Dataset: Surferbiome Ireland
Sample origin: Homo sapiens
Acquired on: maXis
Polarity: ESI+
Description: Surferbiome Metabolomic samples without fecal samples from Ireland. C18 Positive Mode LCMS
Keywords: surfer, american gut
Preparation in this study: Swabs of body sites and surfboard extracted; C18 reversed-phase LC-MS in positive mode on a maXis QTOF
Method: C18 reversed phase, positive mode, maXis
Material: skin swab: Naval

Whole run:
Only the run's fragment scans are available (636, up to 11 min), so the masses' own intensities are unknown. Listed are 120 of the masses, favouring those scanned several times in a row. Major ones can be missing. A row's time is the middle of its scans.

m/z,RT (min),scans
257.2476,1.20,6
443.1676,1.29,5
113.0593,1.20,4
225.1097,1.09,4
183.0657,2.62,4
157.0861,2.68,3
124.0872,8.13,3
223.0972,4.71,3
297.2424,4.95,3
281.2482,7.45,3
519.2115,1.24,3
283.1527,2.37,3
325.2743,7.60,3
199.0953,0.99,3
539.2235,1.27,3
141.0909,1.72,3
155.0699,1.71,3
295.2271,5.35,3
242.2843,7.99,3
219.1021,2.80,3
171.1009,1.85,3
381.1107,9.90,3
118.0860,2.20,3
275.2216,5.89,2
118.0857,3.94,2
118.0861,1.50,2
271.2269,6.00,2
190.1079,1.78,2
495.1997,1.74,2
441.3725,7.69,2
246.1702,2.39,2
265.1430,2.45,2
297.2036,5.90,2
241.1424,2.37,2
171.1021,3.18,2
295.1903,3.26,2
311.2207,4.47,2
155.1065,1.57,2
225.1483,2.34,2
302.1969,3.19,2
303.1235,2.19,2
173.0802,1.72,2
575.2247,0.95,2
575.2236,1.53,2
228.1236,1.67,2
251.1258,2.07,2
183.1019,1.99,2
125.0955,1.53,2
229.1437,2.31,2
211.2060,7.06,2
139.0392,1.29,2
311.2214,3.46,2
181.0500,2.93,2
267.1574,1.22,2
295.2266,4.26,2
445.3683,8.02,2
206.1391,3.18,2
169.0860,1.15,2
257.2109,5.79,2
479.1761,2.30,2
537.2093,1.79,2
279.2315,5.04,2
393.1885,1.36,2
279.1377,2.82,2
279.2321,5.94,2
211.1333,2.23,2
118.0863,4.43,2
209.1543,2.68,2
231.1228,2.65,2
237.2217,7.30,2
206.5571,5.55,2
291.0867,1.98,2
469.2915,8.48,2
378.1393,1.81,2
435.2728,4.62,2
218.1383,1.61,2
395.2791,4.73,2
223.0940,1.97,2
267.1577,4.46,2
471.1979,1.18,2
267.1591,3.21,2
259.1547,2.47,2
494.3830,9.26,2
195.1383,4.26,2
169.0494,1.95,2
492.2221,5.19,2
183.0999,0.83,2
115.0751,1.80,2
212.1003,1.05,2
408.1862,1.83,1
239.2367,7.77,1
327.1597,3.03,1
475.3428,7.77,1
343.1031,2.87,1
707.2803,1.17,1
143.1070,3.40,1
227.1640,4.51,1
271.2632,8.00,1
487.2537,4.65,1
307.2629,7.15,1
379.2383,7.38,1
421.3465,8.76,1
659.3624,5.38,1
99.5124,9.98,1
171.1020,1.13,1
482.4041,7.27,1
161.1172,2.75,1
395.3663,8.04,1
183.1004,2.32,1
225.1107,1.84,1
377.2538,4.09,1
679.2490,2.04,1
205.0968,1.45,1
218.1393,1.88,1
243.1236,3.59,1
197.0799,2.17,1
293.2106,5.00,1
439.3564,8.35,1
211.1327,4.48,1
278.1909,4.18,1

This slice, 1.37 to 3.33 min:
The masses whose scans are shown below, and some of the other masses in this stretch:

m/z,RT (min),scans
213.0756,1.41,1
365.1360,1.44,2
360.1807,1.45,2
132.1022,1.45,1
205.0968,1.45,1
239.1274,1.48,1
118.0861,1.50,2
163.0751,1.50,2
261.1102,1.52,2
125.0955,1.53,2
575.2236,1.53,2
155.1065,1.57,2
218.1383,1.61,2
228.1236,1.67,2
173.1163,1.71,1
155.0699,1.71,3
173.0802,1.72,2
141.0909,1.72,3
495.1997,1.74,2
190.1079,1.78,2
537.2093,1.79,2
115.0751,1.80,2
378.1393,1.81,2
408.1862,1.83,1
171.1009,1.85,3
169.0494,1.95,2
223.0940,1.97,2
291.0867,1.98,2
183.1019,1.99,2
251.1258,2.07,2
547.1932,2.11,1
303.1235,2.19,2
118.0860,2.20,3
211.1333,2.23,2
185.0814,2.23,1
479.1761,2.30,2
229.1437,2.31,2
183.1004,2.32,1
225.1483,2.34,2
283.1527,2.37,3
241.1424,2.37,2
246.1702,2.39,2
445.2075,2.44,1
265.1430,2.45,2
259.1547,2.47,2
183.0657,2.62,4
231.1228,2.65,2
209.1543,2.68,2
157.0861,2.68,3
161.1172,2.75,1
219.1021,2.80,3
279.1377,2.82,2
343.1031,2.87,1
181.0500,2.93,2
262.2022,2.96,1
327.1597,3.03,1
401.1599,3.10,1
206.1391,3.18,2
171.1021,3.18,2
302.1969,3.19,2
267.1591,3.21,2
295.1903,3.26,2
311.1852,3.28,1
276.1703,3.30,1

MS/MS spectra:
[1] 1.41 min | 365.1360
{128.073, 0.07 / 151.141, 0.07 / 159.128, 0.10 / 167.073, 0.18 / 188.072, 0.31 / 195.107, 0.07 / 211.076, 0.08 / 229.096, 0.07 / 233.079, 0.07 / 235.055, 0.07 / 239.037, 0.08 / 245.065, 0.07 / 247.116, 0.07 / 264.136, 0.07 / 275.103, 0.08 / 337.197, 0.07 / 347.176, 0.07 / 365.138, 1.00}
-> The ion is C20H22NaO5+. This ion alone may not settle the call.

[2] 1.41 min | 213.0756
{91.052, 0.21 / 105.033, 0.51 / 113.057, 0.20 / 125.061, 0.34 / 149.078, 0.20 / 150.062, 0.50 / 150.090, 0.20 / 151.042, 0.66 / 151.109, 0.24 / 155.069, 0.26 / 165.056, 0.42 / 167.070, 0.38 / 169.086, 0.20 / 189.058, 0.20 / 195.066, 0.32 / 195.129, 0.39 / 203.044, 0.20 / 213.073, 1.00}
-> Losses from the precursor: CO2 to 169.086, CH2O2 to 167.070. Formula: undetermined. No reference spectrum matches.

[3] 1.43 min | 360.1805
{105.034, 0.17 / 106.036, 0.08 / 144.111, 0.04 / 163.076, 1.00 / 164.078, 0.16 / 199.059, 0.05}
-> The ion is C20H26NO5+. This scan alone may not settle the call.
Fragment ions:
199.059 = C9H11O5+
163.076 = C10H11O2+
105.034 = C7H5O+

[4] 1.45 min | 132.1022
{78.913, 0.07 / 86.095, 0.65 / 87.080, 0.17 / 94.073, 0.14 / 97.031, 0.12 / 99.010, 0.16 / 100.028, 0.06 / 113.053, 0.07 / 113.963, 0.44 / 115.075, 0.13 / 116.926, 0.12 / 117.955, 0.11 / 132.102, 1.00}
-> C6H14NO2+; most likely C6H13NO2 as [M+H]+. No structure assigned.

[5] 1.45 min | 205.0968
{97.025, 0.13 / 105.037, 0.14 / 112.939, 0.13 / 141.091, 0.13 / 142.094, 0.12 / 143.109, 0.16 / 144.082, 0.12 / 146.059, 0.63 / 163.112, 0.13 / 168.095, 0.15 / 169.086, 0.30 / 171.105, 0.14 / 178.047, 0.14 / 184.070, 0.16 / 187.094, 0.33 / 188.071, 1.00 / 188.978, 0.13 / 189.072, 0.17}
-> C11H13N2O2+; most likely C11H12N2O2 as [M+H]+. No structure assigned. Much of the strong signal is not assigned to this ion.

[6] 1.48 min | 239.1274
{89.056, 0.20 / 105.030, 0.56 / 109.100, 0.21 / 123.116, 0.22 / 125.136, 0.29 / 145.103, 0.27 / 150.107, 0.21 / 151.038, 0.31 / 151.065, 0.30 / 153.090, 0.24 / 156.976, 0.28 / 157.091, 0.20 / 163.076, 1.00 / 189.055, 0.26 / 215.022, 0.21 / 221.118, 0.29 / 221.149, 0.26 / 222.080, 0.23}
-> The ion is C13H19O4+. This scan alone may not settle the call. Much of the strong signal is not assigned to this ion.

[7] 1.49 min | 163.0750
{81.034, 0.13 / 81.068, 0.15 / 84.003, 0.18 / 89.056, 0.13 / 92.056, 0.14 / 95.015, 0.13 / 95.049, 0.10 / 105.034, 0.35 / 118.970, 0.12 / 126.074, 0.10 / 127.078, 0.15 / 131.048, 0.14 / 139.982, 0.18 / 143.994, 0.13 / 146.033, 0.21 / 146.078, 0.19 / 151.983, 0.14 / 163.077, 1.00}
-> The ion is C10H11O2+. This scan alone may not settle the call.

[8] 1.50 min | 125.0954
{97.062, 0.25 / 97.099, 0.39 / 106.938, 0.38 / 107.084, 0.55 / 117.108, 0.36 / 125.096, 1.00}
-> Best ion formula, uncertain: C8H13O+. This scan alone may not settle the call.

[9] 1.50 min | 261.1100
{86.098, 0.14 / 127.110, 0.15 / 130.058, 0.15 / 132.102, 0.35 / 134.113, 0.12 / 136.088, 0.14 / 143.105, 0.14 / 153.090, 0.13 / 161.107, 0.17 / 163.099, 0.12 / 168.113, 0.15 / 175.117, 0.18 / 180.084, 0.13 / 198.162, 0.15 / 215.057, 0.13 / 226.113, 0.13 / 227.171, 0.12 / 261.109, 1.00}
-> Small ions: 168.113 C8H14N3O+, 132.102 C6H14NO2+. Formula: undetermined. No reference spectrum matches.

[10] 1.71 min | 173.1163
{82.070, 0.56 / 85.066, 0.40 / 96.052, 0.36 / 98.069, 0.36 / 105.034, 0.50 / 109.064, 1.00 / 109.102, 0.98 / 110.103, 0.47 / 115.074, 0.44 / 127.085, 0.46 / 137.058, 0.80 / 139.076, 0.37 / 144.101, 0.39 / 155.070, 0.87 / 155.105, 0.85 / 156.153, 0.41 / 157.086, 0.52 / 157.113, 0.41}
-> Best ion formula, uncertain: C9H17O3+. This scan alone may not settle the call. Much of the strong signal is not assigned to this ion.

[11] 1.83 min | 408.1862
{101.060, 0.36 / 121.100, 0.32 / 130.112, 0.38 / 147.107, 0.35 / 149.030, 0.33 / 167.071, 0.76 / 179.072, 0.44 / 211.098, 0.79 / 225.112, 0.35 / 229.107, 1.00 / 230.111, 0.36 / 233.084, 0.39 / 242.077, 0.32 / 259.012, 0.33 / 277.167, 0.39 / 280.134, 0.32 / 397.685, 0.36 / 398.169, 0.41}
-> Small ions: 101.060 C5H9O2+. Formula: undetermined. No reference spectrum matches.

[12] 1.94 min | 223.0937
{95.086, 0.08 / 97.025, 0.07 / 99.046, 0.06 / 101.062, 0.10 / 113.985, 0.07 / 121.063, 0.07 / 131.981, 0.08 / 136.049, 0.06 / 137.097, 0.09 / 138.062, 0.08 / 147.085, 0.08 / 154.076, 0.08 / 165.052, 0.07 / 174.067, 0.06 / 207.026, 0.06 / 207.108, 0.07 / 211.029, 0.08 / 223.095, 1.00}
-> Best ion formula, uncertain: C10H16NaO4+. This scan alone may not settle the call.

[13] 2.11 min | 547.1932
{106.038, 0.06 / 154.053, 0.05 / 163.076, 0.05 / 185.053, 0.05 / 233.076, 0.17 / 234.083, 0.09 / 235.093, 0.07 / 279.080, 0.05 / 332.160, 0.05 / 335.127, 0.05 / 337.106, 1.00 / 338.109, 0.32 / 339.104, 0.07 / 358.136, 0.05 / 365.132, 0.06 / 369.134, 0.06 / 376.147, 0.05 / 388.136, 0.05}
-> Candidate ion formulas, none certain: C26H31N2O11+, score 0.11. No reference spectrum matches.

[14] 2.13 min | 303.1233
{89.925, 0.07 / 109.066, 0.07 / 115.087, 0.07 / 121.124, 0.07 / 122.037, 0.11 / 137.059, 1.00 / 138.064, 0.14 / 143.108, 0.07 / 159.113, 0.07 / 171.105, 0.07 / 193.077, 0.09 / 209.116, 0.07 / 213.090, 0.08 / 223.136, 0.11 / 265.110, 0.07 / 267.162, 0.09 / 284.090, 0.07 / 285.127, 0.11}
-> The ion is C17H19O5+.
Fragment ions:
137.059 = C8H9O2+
122.037 = C7H6O2+•

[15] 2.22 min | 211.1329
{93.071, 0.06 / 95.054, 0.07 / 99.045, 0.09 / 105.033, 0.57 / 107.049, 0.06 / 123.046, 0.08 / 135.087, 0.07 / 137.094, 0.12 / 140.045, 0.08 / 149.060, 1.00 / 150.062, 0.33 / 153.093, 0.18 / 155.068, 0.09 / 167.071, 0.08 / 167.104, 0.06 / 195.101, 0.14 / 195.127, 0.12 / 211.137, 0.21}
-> The ion is C12H19O3+.
Fragment ions:
195.101 = C11H15O3+ loss of CH4
149.060 = C9H9O2+
107.049 = C7H7O+
105.033 = C7H5O+
99.045 = C5H7O2+

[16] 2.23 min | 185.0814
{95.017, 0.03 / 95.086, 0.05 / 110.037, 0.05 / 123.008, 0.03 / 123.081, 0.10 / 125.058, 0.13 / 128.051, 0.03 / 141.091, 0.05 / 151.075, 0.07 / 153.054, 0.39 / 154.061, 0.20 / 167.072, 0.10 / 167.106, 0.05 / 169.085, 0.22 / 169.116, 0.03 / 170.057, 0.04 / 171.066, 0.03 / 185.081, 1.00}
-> The ion is C9H13O4+. May be an in-source fragment.
Fragment ions:
185.081 = precursor
170.057 = C8H10O4+•
154.061 = C8H10O3+•
153.054 = C8H9O3+ loss of CH4O
141.091 = C8H13O2+ loss of CO2
123.081 = C8H11O+ loss of CH2O3
110.037 = C6H6O2+•
95.086 = C7H11+ loss of C2H2O4

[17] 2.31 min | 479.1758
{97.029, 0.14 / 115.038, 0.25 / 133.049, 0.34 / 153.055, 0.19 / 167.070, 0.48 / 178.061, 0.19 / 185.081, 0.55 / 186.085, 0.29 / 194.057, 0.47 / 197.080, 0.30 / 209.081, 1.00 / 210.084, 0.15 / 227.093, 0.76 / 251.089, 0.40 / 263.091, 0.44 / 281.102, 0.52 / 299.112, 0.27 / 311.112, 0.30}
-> [M+H]+ of C20H30O13. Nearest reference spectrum Kelampayoside A, c1c(OC2OC(COC3OCC(O)(CO)C3O)C(O)C(O)C2O)cc(OC)c(OC)c1OC; the fit is partial, so an isomer is as likely. Ambiguous: 2-[(3,4,5-trihydroxyoxan-2-yl)oxymethyl]-6-(3,4,5-trimethoxyphenoxy)oxane-3,4,5-triol (COc1cc(OC2OC(COC3OCC(O)C(O)C3O)C(O)C(O)C2O)cc(OC)c1OC) fits too. Belongs to Organic oxygen compounds / Organooxygen compounds.
Fragment ions:
311.112 = C15H19O7+
299.112 = C14H19O7+
281.102 = C14H17O6+
263.091 = C14H15O5+
227.093 = C11H15O5+
209.081 = C11H13O4+
197.080 = C10H13O4+
194.057 = C10H10O4+•
185.081 = C9H13O4+
167.070 = C9H11O3+
153.055 = C8H9O3+
133.049 = C5H9O4+
115.038 = C5H7O3+
97.029 = C5H5O2+

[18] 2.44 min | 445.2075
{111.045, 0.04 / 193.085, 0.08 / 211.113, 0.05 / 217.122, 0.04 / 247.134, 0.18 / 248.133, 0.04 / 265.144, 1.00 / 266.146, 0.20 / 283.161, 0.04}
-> Level 3: C21H32O10 | [M+H]+ | CC(C=CC1(O)C2(C)COC1(C)CC(OC1OC(CO)C(O)C(O)C1O)C2)=CC(=O)O or isomer. Class: Prenol lipids.
Fragment ions:
265.144 = C15H21O4+
247.134 = C15H19O3+
217.122 = C14H17O2+
193.085 = C11H13O3+
111.045 = C6H7O2+

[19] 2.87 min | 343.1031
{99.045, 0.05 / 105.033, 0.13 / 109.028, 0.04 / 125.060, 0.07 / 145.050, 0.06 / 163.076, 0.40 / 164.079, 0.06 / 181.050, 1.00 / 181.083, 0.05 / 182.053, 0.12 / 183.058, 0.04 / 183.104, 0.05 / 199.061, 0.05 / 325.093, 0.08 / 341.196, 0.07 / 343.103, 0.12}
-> The ion is C15H19O9+.
Fragment ions:
343.103 = precursor
325.093 = C15H17O8+ loss of H2O
199.061 = C9H11O5+
181.050 = C9H9O4+
163.076 = C10H11O2+
145.050 = C6H9O4+
125.060 = C7H9O2+
109.028 = C6H5O2+
105.033 = C7H5O+

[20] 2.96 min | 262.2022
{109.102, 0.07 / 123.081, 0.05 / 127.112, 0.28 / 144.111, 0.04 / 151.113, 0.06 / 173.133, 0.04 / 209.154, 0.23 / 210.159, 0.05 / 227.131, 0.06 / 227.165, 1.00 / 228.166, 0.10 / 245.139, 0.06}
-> C13H28NO4+; most likely C13H24O4 as [M+NH4]+. No structure assigned.
Fragment ions:
227.165 = C13H23O3+ loss of H2O + NH3
209.154 = C13H21O2+ loss of 2 H2O + NH3
173.133 = C13H17+
151.113 = C10H15O+
127.112 = C8H15O+
123.081 = C8H11O+
109.102 = C8H13+

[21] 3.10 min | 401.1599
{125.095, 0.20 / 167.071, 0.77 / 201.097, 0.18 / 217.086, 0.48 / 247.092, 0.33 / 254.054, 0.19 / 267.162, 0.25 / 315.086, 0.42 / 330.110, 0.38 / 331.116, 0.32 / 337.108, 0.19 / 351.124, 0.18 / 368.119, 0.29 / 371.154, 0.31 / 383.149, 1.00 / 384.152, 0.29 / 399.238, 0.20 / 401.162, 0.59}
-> The ion is C22H25O7+.
Fragment ions:
401.162 = precursor
383.149 = C22H23O6+ loss of H2O
351.124 = C21H19O5+
337.108 = C20H17O5+
331.116 = C18H19O6+ loss of C4H6O
330.110 = C18H18O6+•
315.086 = C17H15O6+ loss of C5H10O
217.086 = C13H13O3+
167.071 = C9H11O3+
125.095 = C8H13O+

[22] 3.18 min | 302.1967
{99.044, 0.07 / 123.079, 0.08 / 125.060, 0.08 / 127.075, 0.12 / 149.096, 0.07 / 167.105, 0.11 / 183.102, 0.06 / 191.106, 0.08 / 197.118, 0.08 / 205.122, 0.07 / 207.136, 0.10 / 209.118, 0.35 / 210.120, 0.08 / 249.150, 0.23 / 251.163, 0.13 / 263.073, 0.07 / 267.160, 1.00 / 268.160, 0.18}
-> C15H28NO5+; most likely C15H24O5 as [M+NH4]+. No structure assigned.
Fragment ions:
267.160 = C15H23O4+ loss of H2O + NH3
249.150 = C15H21O3+ loss of 2 H2O + NH3
209.118 = C12H17O3+
205.122 = C13H17O2+
197.118 = C11H17O3+
191.106 = C12H15O2+
183.102 = C10H15O3+
149.096 = C10H13O+
127.075 = C7H11O2+
125.060 = C7H9O2+
123.079 = C8H11O+
99.044 = C5H7O2+

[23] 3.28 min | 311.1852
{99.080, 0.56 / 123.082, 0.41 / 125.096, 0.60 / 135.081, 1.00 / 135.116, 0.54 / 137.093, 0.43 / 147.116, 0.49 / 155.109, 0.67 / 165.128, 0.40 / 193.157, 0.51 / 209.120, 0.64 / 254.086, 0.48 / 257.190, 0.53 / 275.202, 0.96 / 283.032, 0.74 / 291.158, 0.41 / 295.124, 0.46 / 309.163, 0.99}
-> Best ion formula, uncertain: C17H27O5+. Much of the strong signal is not assigned to this ion.

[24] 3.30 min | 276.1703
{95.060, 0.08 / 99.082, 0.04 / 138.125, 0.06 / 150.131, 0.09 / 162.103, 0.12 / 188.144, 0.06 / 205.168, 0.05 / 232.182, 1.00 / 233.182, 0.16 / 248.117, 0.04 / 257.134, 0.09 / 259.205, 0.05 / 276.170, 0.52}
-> Best ion formula, uncertain: C15H22N3O2+. This scan alone may not settle the call.
Fragment ions:
276.170 = precursor
232.182 = C14H22N3+ loss of CO2
188.144 = C13H18N+ loss of C2H4N2O2
162.103 = C9H12N3+
95.060 = C5H7N2+

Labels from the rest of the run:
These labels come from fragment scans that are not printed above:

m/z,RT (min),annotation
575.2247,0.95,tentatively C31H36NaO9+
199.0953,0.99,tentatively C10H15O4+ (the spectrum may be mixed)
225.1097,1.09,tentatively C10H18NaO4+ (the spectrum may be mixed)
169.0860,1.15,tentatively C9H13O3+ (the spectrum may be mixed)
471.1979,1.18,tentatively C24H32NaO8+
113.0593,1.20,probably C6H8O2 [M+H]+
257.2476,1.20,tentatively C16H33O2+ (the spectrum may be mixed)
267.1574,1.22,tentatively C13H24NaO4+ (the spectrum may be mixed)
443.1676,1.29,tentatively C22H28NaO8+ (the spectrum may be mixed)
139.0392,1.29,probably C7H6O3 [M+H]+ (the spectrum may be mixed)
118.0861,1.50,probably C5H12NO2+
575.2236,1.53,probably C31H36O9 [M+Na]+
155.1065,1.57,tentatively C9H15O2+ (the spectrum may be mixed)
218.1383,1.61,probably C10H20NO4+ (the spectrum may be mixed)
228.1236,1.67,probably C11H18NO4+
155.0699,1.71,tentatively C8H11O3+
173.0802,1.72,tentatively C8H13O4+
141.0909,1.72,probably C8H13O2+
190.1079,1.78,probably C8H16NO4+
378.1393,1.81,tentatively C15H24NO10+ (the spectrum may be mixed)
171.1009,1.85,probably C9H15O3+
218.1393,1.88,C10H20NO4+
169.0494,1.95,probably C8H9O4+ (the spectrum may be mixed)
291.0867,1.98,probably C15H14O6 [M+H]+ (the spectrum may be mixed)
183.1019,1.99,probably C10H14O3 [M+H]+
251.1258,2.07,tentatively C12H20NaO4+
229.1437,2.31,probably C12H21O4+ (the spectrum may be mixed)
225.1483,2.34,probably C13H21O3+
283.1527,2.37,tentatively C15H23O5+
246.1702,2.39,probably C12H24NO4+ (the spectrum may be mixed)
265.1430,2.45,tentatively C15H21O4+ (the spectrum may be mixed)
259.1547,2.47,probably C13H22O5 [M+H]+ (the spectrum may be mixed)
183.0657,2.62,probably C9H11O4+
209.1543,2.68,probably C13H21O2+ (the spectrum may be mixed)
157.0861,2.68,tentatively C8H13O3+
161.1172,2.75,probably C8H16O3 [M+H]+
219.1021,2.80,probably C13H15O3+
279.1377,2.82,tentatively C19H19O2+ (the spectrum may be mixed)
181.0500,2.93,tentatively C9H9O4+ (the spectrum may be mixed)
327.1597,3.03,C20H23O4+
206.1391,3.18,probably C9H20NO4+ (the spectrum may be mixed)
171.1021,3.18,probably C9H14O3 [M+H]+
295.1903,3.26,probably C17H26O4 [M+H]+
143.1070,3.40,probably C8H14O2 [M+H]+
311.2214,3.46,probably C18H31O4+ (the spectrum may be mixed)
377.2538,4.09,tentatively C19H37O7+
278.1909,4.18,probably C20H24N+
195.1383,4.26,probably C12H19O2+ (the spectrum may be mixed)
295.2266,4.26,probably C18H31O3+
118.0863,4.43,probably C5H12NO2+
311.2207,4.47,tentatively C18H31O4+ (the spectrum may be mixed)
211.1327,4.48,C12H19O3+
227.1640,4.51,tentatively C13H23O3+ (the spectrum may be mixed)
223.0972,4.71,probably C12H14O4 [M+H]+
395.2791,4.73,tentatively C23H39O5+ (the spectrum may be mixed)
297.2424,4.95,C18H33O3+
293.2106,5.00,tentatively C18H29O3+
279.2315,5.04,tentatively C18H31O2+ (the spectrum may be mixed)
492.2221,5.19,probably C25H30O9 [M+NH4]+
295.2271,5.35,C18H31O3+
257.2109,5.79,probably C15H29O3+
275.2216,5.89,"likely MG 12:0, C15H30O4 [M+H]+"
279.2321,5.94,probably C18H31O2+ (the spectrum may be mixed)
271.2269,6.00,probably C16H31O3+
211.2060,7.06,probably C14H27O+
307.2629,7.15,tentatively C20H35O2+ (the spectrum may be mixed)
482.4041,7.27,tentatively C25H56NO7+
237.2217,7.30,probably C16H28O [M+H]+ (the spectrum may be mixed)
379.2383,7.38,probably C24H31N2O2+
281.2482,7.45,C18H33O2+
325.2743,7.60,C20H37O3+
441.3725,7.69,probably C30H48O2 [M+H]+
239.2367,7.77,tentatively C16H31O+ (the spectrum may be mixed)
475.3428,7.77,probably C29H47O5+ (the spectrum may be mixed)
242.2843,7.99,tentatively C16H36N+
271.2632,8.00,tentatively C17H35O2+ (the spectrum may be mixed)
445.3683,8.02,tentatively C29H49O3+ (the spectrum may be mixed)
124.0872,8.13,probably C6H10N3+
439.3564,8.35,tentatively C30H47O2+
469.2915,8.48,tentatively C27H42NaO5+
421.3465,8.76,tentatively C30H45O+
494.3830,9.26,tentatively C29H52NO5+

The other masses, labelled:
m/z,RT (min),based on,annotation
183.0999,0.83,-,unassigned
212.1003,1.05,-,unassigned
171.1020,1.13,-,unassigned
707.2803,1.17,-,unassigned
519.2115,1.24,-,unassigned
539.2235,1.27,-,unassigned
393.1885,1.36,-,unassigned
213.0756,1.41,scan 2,unassigned
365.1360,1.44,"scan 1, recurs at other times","probably C20H22NaO5+ (perhaps background, or a peak's tail)"
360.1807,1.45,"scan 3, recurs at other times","probably C20H26NO5+ (perhaps background, or a peak's tail)"
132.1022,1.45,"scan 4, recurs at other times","probably C6H13NO2 [M+H]+ (perhaps background, or a peak's tail)"
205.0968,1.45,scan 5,probably C11H12N2O2 [M+H]+ (the spectrum may be mixed)
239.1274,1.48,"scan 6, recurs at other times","probably C13H19O4+ (the spectrum may be mixed) (perhaps background, or a peak's tail)"
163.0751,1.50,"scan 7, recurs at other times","probably C10H11O2+ (perhaps background, or a peak's tail)"
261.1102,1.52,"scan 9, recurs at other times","unassigned (perhaps background, or a peak's tail)"
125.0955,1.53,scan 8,tentatively C8H13O+
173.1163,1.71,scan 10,tentatively C9H17O3+ (the spectrum may be mixed)
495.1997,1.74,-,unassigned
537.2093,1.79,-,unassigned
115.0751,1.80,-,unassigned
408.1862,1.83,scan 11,unassigned
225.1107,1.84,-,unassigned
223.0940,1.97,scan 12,tentatively C10H16NaO4+
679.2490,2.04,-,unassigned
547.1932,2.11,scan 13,unassigned
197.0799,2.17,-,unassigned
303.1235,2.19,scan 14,C17H19O5+
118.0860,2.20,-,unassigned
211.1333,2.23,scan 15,C12H19O3+
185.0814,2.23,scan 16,C9H13O4+
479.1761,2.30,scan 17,"tentatively Kelampayoside A or an isomer, C20H30O13 [M+H]+"
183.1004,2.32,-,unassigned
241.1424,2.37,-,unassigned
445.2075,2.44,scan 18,"tentatively CC(C=CC1(O)C2(C)COC1(C)CC(OC1OC(CO)C(O)C(O)C1O)C2)=CC(=O)O or an isomer, C21H32O10 [M+H]+"
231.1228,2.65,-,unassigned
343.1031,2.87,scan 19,C15H19O9+
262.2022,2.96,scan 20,probably C13H24O4 [M+NH4]+
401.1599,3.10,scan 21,C22H25O7+
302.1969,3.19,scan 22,probably C15H24O5 [M+NH4]+
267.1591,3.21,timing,probably [M+H-H2O]+ of the molecule that gives 302.1969 (C15H24O5)
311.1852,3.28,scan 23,tentatively C17H27O5+ (the spectrum may be mixed)
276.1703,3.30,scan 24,tentatively C15H22N3O2+
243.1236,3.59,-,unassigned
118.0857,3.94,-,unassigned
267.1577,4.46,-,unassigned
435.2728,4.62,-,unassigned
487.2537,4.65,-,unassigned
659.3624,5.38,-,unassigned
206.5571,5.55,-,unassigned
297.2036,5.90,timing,probably [M+Na]+ of the molecule that gives 275.2216 (likely MG 12:0)
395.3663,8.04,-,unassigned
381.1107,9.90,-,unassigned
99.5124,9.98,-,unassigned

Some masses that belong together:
- At 3.19 min, 2 masses probably come from one molecule, C15H24O5: 302.1969 [M+NH4]+ and 267.1591 [M+H-H2O]+.
- At 5.89 min, 2 masses probably come from one molecule, likely MG 12:0 (C15H30O4): 275.2216 [M+H]+ and 297.2036 [M+Na]+.